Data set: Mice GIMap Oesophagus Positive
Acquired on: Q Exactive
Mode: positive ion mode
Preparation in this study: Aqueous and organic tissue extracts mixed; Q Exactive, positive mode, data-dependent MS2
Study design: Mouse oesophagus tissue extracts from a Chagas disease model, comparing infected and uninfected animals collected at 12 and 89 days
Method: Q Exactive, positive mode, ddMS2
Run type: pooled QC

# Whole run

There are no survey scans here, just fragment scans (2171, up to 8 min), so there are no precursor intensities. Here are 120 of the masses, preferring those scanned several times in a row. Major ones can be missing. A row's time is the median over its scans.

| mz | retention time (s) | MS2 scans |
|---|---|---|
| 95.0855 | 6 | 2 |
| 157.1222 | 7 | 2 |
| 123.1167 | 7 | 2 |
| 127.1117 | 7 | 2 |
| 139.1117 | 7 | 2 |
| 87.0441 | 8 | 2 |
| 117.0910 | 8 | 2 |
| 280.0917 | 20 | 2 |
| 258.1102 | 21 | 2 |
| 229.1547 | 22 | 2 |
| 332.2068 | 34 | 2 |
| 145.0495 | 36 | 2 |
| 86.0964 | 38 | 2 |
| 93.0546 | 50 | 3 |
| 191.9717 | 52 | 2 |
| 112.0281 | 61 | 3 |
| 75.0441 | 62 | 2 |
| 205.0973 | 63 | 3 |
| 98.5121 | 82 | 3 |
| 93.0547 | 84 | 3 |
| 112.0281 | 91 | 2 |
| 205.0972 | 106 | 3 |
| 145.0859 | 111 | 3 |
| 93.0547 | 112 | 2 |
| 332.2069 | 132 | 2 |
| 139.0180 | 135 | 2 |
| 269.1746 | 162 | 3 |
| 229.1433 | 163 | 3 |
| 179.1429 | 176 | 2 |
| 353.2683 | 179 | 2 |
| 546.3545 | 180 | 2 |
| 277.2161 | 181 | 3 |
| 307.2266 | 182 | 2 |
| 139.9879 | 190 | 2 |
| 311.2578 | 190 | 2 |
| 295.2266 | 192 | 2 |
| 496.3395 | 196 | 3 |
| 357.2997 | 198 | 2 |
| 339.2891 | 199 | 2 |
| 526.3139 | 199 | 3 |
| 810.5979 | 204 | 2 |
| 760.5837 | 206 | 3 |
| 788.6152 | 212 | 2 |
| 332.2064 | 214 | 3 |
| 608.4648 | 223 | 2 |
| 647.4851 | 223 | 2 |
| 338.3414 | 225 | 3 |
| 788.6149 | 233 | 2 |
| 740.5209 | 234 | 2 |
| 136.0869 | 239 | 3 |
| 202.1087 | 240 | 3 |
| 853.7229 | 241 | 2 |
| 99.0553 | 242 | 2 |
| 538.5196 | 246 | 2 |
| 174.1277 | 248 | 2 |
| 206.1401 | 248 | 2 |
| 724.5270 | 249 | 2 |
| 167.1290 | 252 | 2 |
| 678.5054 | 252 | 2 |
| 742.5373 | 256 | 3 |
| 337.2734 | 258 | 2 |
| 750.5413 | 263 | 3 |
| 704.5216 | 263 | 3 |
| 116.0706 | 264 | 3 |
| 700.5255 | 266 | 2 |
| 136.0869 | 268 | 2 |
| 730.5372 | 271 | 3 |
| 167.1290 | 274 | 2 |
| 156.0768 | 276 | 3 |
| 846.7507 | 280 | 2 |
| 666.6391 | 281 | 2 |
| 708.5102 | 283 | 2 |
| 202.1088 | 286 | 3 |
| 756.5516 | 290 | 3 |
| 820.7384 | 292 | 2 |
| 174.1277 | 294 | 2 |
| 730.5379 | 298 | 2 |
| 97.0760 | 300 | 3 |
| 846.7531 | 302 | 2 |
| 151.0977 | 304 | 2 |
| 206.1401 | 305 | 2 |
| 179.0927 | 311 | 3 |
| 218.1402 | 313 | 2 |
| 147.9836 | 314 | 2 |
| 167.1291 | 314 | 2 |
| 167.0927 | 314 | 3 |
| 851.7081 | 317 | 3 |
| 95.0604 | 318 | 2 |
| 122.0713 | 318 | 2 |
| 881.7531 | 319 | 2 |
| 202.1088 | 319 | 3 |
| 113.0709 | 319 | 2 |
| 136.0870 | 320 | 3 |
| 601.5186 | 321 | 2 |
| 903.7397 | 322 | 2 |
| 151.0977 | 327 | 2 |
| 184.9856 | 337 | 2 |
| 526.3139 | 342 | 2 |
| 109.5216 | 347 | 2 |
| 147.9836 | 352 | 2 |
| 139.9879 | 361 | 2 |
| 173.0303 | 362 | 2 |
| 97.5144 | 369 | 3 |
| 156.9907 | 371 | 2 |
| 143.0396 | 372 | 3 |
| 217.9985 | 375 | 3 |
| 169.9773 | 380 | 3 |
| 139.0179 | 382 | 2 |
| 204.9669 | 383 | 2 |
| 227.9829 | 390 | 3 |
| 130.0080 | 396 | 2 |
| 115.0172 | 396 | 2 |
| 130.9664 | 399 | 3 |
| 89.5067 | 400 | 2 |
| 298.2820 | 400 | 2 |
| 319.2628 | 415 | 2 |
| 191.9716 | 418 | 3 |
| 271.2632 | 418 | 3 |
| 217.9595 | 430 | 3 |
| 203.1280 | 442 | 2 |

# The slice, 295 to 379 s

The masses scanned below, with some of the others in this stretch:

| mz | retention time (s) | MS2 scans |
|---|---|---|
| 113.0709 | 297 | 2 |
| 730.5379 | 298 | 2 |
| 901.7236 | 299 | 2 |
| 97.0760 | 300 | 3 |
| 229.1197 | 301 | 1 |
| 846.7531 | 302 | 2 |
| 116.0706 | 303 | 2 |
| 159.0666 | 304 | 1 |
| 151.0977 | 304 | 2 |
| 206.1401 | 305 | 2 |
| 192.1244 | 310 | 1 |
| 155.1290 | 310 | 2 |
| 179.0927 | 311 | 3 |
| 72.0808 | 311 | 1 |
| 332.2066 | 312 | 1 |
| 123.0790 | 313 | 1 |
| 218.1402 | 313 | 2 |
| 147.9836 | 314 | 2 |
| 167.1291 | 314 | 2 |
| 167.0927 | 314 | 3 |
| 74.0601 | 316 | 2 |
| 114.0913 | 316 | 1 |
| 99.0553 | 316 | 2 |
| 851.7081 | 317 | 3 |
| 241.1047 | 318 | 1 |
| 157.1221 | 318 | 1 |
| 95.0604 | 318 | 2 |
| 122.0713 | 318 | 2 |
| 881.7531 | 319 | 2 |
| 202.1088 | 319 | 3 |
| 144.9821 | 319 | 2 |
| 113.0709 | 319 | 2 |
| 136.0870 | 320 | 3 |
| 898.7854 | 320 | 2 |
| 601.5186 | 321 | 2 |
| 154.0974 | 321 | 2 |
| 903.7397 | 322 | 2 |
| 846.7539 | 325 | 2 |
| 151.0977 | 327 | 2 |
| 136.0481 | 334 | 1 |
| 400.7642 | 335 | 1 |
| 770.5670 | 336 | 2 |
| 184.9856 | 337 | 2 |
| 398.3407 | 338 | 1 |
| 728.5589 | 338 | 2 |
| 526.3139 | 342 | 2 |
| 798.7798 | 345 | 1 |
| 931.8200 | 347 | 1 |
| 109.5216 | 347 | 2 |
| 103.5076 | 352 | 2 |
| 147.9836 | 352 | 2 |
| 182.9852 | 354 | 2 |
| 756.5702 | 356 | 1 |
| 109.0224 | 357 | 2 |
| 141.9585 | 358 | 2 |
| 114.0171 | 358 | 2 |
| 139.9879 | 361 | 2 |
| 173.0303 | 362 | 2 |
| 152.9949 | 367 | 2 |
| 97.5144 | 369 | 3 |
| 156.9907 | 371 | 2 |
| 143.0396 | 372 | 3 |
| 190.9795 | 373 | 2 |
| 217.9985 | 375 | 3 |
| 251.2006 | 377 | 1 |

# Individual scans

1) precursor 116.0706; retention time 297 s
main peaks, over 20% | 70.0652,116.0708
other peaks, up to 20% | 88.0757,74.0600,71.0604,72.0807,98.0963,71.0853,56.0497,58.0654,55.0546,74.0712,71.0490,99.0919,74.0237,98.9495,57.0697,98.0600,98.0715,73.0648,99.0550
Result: Likely Proline, O=C(O)C1CCCN1 (C5H9NO2, [M+H]+). Estimated probability 0.81. Class: Carboxylic acids and derivatives.
Possible structures for C5H9NO2 [M+H]+ (probability):
- 81% Proline, O=C(O)C1CCCN1
- 19% something else
Peak formulas, by exact mass:
- 116.0708 = precursor
- 88.0757 = C4H10NO+ (loss of CO)
- 74.0600 = C3H8NO+ (loss of C2H2O)
- 72.0807 = C4H10N+ (loss of CO2)
- 70.0652 = C4H8N+ pyrrolinium (proline/pyrrolidine immonium)

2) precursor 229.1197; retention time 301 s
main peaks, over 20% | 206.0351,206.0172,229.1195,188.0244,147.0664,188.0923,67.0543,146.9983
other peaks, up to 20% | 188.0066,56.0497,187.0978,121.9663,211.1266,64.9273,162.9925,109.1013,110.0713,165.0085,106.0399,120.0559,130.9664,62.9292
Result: Ion formula probably C11H13N6+. This spectrum alone may not be enough to confirm it.

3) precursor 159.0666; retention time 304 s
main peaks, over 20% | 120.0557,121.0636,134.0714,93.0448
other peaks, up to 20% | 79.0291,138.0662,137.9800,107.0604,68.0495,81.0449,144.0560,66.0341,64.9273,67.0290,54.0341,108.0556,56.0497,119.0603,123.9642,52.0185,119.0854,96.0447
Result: Ion formula probably C8H7N4+. This spectrum alone may not be enough to confirm it. Estimated probability 0.79.
Peak formulas, by exact mass:
- 120.0557 = C6H6N3+ (loss of C2HN)
- 93.0448 = C5H5N2+ (loss of C3H2N2)
- 81.0449 = C4H5N2+ (loss of C4H2N2)
- 79.0291 = C4H3N2+ (loss of C4H4N2)
- 66.0341 = C4H4N+ (loss of C4H3N3)

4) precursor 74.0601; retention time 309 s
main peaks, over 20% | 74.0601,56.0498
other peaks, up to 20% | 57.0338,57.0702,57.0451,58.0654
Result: Ion C3H8NO+, likely [M+H]+ of C3H7NO; structure open. Estimated probability 0.92.
Possible structures for C3H7NO [M+H]+ (probability):
- 45% Aminoacetone, CC(=O)CN
- 55% something else
Peak formulas, by exact mass:
- 74.0601 = precursor
- 57.0338 = C3H5O+ (loss of NH3)
- 56.0498 = C3H6N+ (loss of H2O)

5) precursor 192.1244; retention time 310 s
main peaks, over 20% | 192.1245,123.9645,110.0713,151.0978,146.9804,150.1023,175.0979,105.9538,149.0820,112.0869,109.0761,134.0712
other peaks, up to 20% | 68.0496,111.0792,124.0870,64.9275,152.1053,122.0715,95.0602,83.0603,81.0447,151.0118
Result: Composition C9H14N5+; not identified further. Estimated probability 0.99.
Peak formulas, by exact mass:
- 192.1245 = precursor
- 175.0979 = C9H11N4+ (loss of NH3)
- 152.1053 = C7H12N4+•
- 151.0978 = C7H11N4+ (loss of C2H3N)
- 150.1023 = C8H12N3+ (loss of CH2N2)
- 149.0820 = C7H9N4+ (loss of C2H5N)
- 134.0712 = C7H8N3+ (loss of C2H6N2)
- 124.0870 = C6H10N3+ (loss of C3H4N2)
- 122.0715 = C6H8N3+ (loss of C3H6N2)
- 112.0869 = C5H10N3+ (loss of C4H4N2)
- 110.0713 = C5H8N3+ (loss of C4H6N2)
- 109.0761 = C6H9N2+ (loss of C3H5N3)
- 95.0602 = C5H7N2+ (loss of C4H7N3)
- 83.0603 = C4H7N2+
- 81.0447 = C4H5N2+
- 68.0496 = C4H6N+

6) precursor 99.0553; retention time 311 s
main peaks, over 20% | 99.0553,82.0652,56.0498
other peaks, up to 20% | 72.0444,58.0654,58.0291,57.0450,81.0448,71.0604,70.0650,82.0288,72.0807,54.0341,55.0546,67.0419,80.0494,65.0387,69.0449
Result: Ion C4H7N2O+, likely [M+H]+ of C4H6N2O; structure open.

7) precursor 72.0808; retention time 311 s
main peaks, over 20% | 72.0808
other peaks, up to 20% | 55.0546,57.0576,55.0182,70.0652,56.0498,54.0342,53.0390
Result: Ion C4H10N+, likely [M+H]+ of C4H9N; structure open. Estimated probability 0.90.
Possible structures (probability):
- 12% Pyrrolidine, C1CCNC1 as [M+H]+
- 5% 1-amino-2-methylpropan-2-ol, CC(C)(O)CN as [M+H-H2O]+
- 83% something else
Peak formulas, by exact mass:
- 72.0808 = precursor
- 56.0498 = C3H6N+ (loss of CH4)
- 55.0546 = C4H7+ (loss of NH3)

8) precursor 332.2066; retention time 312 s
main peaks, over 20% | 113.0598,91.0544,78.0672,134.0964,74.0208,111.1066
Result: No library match. Formula candidates: C16H30NO6+ 0.27. Low-mass fragments fit 113.0598 C6H9O2+, 91.0544 C7H7+. Commonly read as 91.0544 (benzyl or tropylium), though other structures fit.

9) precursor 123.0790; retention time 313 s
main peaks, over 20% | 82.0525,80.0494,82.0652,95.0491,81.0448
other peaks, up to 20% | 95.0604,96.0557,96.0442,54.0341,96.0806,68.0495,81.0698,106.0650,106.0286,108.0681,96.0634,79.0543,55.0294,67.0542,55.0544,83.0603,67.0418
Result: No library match. No formula scored well. Low-mass fragments fit 96.0557 C4H6N3+, 95.0604 C5H7N2+, 95.0491 C6H7O+, 82.0652 C5H8N+, 81.0698 C6H9+, 81.0448 C4H5N2+, 80.0494 C5H6N+, 79.0543 C6H7+, 68.0495 C4H6N+, 55.0294 C2H3N2+, 54.0341 C3H4N+.

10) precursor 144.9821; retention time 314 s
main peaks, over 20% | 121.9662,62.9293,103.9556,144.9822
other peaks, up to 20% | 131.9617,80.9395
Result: Reads as inorganic or metal-containing ion. Estimated probability 0.80.

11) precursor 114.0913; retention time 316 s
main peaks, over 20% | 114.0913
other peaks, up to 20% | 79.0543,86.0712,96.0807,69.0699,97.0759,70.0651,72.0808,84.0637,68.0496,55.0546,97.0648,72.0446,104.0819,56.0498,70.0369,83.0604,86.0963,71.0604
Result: Ion C6H12NO+, likely [M+H]+ of C6H11NO; structure open. Estimated probability 0.81.
Possible structures (probability):
- 23% Caprolactam, OC1=NCCCCC1 as [M+H]+
- 6% Leucine, CC(C)CC(N)C(=O)O as [M+H-H2O]+
- 5% Cyclohexanone oxime, ON=C1CCCCC1 as [M+H]+
- 66% something else
Peak formulas, by exact mass:
- 114.0913 = precursor
- 97.0648 = C6H9O+ (loss of NH3)
- 96.0807 = C6H10N+ (loss of H2O)
- 86.0963 = C5H12N+ (loss of CO)
- 79.0543 = C6H7+ (loss of H2O + NH3)
- 72.0808 = C4H10N+ (loss of C2H2O)
- 72.0446 = C3H6NO+ (loss of C3H6)
- 70.0651 = C4H8N+ (loss of C2H4O)
- 69.0699 = C5H9+ (loss of CH3NO)
- 68.0496 = C4H6N+ (loss of C2H6O)
- 56.0498 = C3H6N+ (loss of C3H6O)
- 55.0546 = C4H7+ (loss of C2H5NO)

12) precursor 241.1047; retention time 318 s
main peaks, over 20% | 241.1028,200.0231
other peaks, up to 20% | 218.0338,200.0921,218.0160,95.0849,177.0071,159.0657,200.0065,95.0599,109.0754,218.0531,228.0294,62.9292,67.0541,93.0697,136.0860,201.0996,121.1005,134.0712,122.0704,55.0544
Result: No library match. No formula scored well. Low-mass fragments fit 134.0712 C7H8N3+, 95.0599 C5H7N2+, 67.0541 C5H7+, 55.0544 C4H7+.

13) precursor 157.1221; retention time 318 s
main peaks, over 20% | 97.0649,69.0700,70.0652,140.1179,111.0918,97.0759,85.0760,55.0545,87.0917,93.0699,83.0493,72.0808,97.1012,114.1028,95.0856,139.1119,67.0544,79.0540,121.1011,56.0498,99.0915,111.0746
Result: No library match. No formula scored well. Losses from the precursor: H2O to 139.1119, 2 H2O to 121.1011, C2H4O2 to 97.1012. Low-mass fragments fit 140.1179 C7H14N3+, 139.1119 C9H15O+, 114.1028 C5H12N3+, 111.0918 C6H11N2+, 99.0915 C5H11N2+, 97.1012 C7H13+, 97.0759 C5H9N2+, 97.0649 C6H9O+, 95.0856 C7H11+, 87.0917 C4H11N2+, 85.0760 C4H9N2+, 83.0493 C5H7O+, 69.0700 C5H9+, 67.0544 C5H7+, 55.0545 C4H7+.

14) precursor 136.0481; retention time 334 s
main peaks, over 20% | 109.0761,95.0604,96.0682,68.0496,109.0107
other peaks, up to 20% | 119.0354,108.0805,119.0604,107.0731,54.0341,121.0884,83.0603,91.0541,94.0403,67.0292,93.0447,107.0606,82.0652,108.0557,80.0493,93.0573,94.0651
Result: Composition C4H7N3NaO+; not identified further. This ion alone may not settle the call.

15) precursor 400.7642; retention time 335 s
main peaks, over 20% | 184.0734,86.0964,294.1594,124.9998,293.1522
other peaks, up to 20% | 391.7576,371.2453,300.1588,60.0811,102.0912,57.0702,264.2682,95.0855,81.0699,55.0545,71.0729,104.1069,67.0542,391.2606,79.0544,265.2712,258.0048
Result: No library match. No formula scored well. Low-mass fragments fit 102.0912 C5H12NO+, 95.0855 C7H11+, 86.0964 C5H12N+, 81.0699 C6H9+, 60.0811 C3H10N+, 57.0702 C4H9+.

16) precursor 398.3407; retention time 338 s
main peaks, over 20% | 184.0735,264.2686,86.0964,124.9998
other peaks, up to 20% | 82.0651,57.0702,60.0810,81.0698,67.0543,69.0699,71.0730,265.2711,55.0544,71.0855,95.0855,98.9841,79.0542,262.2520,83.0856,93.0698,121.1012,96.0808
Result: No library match. No formula scored well. Low-mass fragments fit 86.0964 C5H12N+, 82.0651 C5H8N+, 60.0810 C3H10N+, 57.0702 C4H9+.

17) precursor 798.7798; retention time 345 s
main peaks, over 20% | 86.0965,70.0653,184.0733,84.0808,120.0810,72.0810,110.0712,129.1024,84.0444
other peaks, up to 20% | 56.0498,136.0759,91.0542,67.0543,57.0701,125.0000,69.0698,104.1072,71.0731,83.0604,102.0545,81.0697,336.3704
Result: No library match. No formula scored well. Low-mass fragments fit 136.0759 C8H10NO+, 129.1024 C6H13N2O+, 120.0810 C8H10N+, 110.0712 C5H8N3+, 104.1072 C5H14NO+, 102.0545 C4H8NO2+, 91.0542 C7H7+, 86.0965 C5H12N+, 84.0808 C5H10N+, 84.0444 C4H6NO+, 83.0604 C4H7N2+, 81.0697 C6H9+, 72.0810 C4H10N+, 70.0653 C4H8N+, 69.0698 C5H9+, 67.0543 C5H7+, 57.0701 C4H9+, 56.0498 C3H6N+. Commonly read as 136.0759 (tyrosine immonium), 120.0810 (phenylalanine immonium), 110.0712 (histidine immonium), though other structures fit.

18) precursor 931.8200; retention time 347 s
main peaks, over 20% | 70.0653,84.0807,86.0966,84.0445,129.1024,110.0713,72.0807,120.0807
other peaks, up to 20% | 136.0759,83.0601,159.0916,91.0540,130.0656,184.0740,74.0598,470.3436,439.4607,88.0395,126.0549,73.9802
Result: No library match. No formula scored well. Low-mass fragments fit 159.0916 C10H11N2+, 136.0759 C8H10NO+, 130.0656 C9H8N+, 129.1024 C6H13N2O+, 120.0807 C8H10N+, 110.0713 C5H8N3+, 91.0540 C7H7+, 86.0966 C5H12N+, 84.0807 C5H10N+, 84.0445 C4H6NO+, 83.0601 C4H7N2+, 74.0598 C3H8NO+, 72.0807 C4H10N+, 70.0653 C4H8N+. Commonly read as 136.0759 (tyrosine immonium), 120.0807 (phenylalanine immonium), 110.0713 (histidine immonium), though other structures fit.

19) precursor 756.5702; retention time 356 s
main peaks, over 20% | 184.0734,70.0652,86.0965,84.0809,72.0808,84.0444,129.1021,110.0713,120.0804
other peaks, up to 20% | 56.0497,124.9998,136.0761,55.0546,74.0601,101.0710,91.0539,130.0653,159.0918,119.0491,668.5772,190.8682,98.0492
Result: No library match. No formula scored well. Low-mass fragments fit 159.0918 C10H11N2+, 136.0761 C8H10NO+, 130.0653 C9H8N+, 129.1021 C6H13N2O+, 120.0804 C8H10N+, 110.0713 C5H8N3+, 101.0710 C4H9N2O+, 91.0539 C7H7+, 86.0965 C5H12N+, 84.0809 C5H10N+, 84.0444 C4H6NO+, 74.0601 C3H8NO+, 72.0808 C4H10N+, 70.0652 C4H8N+, 56.0497 C3H6N+, 55.0546 C4H7+. Commonly read as 120.0804 (phenylalanine immonium), 110.0713 (histidine immonium), 84.0809 (lysine or pipecolate immonium), though other structures fit.

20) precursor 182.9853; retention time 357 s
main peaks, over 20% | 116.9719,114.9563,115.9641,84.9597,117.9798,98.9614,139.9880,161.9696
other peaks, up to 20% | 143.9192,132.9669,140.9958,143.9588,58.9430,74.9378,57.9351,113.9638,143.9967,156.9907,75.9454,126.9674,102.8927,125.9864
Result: Reads as inorganic or metal-containing ion. Estimated probability 0.80.

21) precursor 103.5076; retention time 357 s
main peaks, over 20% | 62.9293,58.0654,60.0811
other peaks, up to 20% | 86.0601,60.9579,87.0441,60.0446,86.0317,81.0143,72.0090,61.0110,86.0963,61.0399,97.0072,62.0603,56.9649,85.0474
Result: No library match. No formula scored well.

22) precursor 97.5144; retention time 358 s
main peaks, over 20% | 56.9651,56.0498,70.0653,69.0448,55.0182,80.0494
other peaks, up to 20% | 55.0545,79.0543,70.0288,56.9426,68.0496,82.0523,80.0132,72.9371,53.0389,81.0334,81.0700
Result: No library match. No formula scored well.

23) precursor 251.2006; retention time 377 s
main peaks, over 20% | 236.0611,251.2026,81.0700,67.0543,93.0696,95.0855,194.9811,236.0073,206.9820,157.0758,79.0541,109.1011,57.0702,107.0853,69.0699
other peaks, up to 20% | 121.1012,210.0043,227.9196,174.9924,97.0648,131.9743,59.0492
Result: Composition C16H27O2+; not identified further. Estimated probability 1.00.
Peak formulas, by exact mass:
- 251.2026 = precursor
- 121.1012 = C9H13+
- 109.1011 = C8H13+
- 107.0853 = C8H11+
- 97.0648 = C6H9O+
- 95.0855 = C7H11+
- 93.0696 = C7H9+
- 81.0700 = C6H9+
- 79.0541 = C6H7+
- 69.0699 = C5H9+
- 67.0543 = C5H7+
- 59.0492 = C3H7O+
- 57.0702 = C4H9+

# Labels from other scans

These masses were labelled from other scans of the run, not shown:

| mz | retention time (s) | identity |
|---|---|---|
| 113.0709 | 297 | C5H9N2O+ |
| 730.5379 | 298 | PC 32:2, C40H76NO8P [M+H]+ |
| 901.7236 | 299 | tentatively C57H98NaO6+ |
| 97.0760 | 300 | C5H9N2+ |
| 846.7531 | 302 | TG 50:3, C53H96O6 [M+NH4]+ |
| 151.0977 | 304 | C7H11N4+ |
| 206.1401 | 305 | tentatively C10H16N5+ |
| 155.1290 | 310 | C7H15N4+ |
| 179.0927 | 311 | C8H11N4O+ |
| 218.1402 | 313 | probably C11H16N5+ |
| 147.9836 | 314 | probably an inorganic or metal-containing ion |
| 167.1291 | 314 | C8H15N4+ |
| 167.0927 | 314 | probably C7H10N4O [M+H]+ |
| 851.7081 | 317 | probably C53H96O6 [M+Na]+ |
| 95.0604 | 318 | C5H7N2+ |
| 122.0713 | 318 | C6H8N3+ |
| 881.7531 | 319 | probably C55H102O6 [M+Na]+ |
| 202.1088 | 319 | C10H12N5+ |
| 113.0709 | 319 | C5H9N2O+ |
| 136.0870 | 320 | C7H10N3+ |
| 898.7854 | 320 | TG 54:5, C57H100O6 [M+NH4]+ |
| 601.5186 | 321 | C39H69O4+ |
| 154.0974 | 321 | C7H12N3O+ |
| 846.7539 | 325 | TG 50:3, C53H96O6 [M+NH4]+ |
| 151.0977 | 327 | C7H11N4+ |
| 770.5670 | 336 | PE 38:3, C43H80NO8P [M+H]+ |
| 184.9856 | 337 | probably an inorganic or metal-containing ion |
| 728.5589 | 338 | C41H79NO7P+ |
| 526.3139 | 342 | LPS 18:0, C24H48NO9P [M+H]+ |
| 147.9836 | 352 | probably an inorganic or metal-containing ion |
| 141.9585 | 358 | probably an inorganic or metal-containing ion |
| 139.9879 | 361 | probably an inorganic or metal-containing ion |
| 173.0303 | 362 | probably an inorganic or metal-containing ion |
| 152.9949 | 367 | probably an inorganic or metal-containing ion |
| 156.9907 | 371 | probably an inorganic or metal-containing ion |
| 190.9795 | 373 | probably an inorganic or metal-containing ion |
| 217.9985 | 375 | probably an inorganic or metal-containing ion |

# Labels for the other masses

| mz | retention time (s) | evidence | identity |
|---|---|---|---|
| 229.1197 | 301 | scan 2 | tentatively C11H13N6+ |
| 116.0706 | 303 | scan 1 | likely Proline, C5H9NO2 [M+H]+ |
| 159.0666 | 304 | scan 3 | tentatively C8H7N4+ |
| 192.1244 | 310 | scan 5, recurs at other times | C9H14N5+ (perhaps background, or a peak's tail) |
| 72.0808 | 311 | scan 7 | probably C4H9N [M+H]+ |
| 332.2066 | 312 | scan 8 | unassigned |
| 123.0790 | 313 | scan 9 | unassigned |
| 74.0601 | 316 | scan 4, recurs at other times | probably C3H7NO [M+H]+ (perhaps background, or a peak's tail) |
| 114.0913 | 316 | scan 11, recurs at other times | probably C6H11NO [M+H]+ (perhaps background, or a peak's tail) |
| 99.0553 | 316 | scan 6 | probably C4H6N2O [M+H]+ |
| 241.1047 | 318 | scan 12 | unassigned |
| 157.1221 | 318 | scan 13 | unassigned |
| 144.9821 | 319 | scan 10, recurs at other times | probably an inorganic or metal-containing ion (perhaps background, or a peak's tail) |
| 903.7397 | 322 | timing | probably [M+Na]+ of the molecule that gives 898.7854 (TG 54:5) |
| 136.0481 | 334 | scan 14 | probably C4H7N3NaO+ |
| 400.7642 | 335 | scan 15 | unassigned |
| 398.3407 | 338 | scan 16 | unassigned |
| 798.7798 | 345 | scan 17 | unassigned |
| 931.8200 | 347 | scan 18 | unassigned |
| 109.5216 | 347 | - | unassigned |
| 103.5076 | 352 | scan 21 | unassigned |
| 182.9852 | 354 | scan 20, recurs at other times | probably an inorganic or metal-containing ion (perhaps background, or a peak's tail) |
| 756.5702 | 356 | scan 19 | unassigned |
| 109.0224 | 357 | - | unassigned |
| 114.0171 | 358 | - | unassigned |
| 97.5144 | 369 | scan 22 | unassigned |
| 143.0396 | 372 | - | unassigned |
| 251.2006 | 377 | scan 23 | C16H27O2+ |

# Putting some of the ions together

- At 320 s, 2 masses probably come from one molecule, TG 54:5 (C57H100O6): 898.7854 [M+NH4]+ and 903.7397 [M+Na]+.